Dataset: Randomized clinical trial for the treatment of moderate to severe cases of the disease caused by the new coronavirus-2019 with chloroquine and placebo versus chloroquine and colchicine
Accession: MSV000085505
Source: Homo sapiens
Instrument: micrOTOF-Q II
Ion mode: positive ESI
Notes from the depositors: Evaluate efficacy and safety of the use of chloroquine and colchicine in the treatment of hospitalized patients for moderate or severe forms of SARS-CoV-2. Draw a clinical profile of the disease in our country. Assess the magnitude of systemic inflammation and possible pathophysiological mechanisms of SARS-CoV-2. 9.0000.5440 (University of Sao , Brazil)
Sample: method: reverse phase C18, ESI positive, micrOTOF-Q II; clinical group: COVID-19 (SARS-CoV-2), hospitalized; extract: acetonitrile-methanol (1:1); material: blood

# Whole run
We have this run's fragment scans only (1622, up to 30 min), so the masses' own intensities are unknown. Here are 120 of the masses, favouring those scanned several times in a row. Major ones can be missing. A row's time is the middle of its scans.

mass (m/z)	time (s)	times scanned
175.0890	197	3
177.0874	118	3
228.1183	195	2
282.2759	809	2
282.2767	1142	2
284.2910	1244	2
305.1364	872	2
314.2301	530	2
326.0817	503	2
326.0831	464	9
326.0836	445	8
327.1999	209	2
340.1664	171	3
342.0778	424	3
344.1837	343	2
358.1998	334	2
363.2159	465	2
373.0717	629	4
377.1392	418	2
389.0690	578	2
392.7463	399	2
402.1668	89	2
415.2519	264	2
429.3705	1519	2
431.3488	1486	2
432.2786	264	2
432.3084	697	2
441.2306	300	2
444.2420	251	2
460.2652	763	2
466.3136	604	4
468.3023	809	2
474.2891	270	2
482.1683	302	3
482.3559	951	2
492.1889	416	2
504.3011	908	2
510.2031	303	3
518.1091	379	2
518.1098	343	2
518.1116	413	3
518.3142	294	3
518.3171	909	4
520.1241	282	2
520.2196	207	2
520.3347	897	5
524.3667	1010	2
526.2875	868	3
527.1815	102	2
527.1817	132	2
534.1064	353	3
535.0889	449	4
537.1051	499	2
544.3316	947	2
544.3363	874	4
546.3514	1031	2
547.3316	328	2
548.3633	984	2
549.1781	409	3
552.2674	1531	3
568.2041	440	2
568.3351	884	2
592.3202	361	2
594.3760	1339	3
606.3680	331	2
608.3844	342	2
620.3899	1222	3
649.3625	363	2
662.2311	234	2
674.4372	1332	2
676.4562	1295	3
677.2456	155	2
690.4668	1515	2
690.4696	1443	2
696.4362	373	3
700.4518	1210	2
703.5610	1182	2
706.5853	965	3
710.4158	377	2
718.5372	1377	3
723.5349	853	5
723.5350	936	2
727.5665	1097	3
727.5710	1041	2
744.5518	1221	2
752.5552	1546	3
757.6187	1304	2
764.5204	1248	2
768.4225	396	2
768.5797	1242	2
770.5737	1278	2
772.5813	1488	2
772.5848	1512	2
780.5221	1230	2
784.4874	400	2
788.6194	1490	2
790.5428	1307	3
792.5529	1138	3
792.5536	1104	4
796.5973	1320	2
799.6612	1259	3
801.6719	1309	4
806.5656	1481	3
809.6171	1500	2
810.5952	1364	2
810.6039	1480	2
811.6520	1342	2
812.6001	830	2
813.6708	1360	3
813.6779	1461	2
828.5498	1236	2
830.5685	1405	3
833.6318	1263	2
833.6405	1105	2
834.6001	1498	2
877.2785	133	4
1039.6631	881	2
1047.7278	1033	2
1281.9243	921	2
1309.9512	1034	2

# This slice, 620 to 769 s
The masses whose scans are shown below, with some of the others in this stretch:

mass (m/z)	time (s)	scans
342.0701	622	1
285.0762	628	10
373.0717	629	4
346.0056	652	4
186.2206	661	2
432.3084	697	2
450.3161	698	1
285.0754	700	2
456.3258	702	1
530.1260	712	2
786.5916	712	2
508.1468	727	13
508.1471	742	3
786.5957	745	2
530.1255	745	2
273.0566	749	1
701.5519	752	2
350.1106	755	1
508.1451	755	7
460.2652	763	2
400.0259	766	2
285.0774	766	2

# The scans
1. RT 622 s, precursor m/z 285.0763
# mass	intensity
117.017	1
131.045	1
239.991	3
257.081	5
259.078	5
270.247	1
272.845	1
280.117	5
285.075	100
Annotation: Best ion formula, uncertain: C16H14ClN2O+. A better scan would help confirm this.

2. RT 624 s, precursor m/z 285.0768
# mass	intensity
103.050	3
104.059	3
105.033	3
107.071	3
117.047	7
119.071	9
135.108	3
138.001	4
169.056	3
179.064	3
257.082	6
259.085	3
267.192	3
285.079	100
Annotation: Best ion formula, uncertain: C16H14ClN2O+. A better scan would help confirm this.

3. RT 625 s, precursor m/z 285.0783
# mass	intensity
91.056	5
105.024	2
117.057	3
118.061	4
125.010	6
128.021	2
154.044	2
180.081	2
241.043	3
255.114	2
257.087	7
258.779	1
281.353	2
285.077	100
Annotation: Best ion formula, uncertain: C16H14ClN2O+. A better scan would help confirm this.

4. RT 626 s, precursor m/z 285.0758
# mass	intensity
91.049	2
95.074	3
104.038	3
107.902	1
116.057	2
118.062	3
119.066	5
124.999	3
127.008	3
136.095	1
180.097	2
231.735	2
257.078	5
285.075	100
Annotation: Best ion formula, uncertain: C16H14ClN2O+. A better scan would help confirm this.

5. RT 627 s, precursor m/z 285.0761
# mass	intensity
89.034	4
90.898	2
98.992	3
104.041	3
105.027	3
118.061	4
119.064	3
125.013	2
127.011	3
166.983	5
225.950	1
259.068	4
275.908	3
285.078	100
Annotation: Best ion formula, uncertain: C16H14ClN2O+. A better scan would help confirm this.

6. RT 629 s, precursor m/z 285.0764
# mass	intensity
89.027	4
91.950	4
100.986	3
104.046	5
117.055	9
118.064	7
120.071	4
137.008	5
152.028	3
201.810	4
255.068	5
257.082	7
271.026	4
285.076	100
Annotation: Best ion formula, uncertain: C16H14ClN2O+.

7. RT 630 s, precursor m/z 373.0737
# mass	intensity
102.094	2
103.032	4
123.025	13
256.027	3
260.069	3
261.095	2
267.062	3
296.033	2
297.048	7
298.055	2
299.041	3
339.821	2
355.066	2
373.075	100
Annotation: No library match. Formula candidates: C19H18ClN2O2S+, score 0.08. Mass differences fit H2O to 355.066.

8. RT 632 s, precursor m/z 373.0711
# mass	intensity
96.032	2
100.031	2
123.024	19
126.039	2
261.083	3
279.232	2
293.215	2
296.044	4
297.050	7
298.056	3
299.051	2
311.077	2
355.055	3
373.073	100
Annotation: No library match. Formula candidates: C14H17N2O8S+, score 0.12.

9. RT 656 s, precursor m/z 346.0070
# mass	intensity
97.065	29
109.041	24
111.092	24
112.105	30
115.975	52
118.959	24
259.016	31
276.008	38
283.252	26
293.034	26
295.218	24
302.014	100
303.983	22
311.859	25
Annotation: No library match. No confident formula. Fragments with one fitting formula: 111.092 C6H11N2+.

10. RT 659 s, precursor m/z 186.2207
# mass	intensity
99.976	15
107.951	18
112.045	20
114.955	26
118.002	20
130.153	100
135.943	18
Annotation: Best ion formula, uncertain: C12H28N+. Much of the strong signal is not assigned to this ion.

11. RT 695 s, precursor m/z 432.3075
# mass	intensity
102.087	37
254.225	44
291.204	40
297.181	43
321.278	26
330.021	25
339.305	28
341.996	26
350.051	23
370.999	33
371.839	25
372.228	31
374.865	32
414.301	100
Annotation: Best ion formula, uncertain: C26H42NO4+. Much of the strong signal is not assigned to this ion.

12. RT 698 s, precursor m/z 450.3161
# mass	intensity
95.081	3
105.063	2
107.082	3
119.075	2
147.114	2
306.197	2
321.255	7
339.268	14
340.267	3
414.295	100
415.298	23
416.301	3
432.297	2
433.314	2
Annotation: Ion C26H44NO5+, likely [M+H]+ of C26H43NO5; structure open. A better scan would help confirm this. Confidence 0.83.
Candidates for C26H43NO5 [M+H]+, with the chance of each:
- glycodeoxycholic acid, CC(CCC(=O)NCC(=O)O)C1CCC2C3CCC4CC(O)CCC4(C)C3CC(O)C12C 0.19
- Glycohyodeoxycholic acid, CC(CCC(=O)NCC(=O)O)C1CCC2C3CC(O)C4CC(O)CCC4(C)C3CCC12C 0.04
- none of these 0.77
Assigned peaks:
- 414.295 C26H40NO3+
- 339.268 C24H35O+
- 321.255 C24H33+

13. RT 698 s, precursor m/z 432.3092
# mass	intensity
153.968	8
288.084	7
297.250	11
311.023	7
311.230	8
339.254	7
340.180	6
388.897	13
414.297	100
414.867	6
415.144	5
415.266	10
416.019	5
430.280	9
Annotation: Best ion formula, uncertain: C26H42NO4+. Confidence 0.68.
Assigned peaks:
- 414.297 C26H40NO3+
- 339.254 C20H35O4+

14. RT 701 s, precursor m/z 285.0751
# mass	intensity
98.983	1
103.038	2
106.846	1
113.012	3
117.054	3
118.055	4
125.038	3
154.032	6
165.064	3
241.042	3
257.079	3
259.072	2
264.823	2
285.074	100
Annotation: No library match. No confident formula. Mass differences fit CO to 257.079. Fragments with one fitting formula: 117.054 C5H9O3+, 103.038 C4H7O3+.

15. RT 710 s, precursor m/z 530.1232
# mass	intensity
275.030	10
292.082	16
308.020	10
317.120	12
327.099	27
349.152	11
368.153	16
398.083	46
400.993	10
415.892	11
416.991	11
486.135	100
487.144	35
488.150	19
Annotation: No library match. No confident formula. Mass differences fit CO2 to 486.135, C5H8O4 to 398.083.

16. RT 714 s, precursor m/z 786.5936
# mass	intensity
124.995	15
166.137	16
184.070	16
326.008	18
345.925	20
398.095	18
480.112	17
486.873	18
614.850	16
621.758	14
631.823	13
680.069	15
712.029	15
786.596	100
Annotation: Best ion formula, uncertain: C44H85NO8P+.

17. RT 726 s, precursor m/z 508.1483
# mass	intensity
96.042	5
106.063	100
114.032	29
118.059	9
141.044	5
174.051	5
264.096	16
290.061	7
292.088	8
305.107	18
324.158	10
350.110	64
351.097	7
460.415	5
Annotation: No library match. No confident formula.

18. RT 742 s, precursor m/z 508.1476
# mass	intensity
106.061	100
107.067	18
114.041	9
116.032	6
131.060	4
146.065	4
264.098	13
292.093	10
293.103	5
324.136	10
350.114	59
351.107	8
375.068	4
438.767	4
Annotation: Best ion formula, uncertain: C21H26N5O8S+. Confidence 0.55.
Assigned peaks:
- 131.060 C8H7N2+

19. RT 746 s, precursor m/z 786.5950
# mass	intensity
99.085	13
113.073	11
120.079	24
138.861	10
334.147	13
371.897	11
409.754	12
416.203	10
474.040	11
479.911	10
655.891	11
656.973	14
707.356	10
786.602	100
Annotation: Best ion formula, uncertain: C44H85NO8P+. A better scan would help confirm this.

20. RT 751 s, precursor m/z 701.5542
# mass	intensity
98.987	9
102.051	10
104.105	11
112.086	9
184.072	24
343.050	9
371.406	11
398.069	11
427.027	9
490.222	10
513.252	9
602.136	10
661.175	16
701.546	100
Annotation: Level 3: SM 34:2;O2 | C39H77N2O6P | [M+H]+. Sum composition; the individual chains are not resolved.
Assigned peaks:
- 184.072 C5H15NO4P+
- 104.105 C5H14NO+

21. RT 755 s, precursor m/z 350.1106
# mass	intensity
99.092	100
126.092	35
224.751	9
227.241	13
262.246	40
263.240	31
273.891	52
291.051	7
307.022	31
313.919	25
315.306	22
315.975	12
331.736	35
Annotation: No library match. No confident formula. Fragments with one fitting formula: 126.092 C7H12NO+, 99.092 C5H11N2+.

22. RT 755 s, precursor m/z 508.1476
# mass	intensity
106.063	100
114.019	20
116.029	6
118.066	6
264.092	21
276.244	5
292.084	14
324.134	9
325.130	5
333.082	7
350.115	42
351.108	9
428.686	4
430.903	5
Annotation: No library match. Formula candidates: C23H26NO12+, score 0.11. Fragments with one fitting formula: 114.019 C4H4NO3+.

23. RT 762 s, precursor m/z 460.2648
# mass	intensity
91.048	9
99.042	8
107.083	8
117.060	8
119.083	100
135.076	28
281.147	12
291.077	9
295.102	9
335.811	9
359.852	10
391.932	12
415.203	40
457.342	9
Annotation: Best ion formula, uncertain: C26H38NO6+. Much of the strong signal is not assigned to this ion.

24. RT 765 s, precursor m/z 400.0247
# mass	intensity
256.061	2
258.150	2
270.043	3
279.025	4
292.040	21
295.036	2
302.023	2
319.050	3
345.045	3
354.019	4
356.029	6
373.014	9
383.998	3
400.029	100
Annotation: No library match. No confident formula. Mass differences fit HCN to 373.014, CH2O2 to 354.019.

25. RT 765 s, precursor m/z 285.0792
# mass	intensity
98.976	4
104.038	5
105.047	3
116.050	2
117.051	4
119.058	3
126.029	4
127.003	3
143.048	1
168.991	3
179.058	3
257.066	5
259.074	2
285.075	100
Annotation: The ion is C16H14ClN2O+. A better scan would help confirm this.

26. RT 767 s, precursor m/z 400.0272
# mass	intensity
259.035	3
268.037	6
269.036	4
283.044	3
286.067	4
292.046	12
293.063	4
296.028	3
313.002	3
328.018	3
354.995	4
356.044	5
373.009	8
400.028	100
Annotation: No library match. No confident formula.

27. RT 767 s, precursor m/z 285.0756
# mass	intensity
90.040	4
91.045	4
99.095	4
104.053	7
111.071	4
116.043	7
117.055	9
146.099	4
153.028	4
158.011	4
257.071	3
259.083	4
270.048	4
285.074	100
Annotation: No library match. No confident formula.

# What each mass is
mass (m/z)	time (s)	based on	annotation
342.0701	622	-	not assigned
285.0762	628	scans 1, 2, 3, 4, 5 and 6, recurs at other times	tentatively C16H14ClN2O+ (perhaps background, or a peak's tail)
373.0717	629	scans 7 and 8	not assigned
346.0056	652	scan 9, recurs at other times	not assigned (perhaps background, or a peak's tail)
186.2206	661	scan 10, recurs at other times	tentatively C12H28N+ (the spectrum may be mixed) (perhaps background, or a peak's tail)
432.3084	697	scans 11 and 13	tentatively C26H42NO4+ (the spectrum may be mixed)
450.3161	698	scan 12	probably C26H43NO5 [M+H]+
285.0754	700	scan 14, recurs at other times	not assigned (perhaps background, or a peak's tail)
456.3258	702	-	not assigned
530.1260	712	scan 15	not assigned
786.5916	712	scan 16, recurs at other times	tentatively C44H85NO8P+ (perhaps background, or a peak's tail)
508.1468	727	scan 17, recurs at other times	not assigned (perhaps background, or a peak's tail)
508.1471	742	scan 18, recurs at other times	tentatively C21H26N5O8S+ (perhaps background, or a peak's tail)
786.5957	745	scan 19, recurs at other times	tentatively C44H85NO8P+ (perhaps background, or a peak's tail)
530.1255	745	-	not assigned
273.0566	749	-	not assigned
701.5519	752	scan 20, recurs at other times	SM 34:2;O2, C39H77N2O6P [M+H]+ (perhaps background, or a peak's tail)
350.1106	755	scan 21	not assigned
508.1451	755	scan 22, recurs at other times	not assigned (perhaps background, or a peak's tail)
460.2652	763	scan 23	tentatively C26H38NO6+ (the spectrum may be mixed)
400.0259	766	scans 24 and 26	not assigned
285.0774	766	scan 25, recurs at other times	probably C16H14ClN2O+ (perhaps background, or a peak's tail)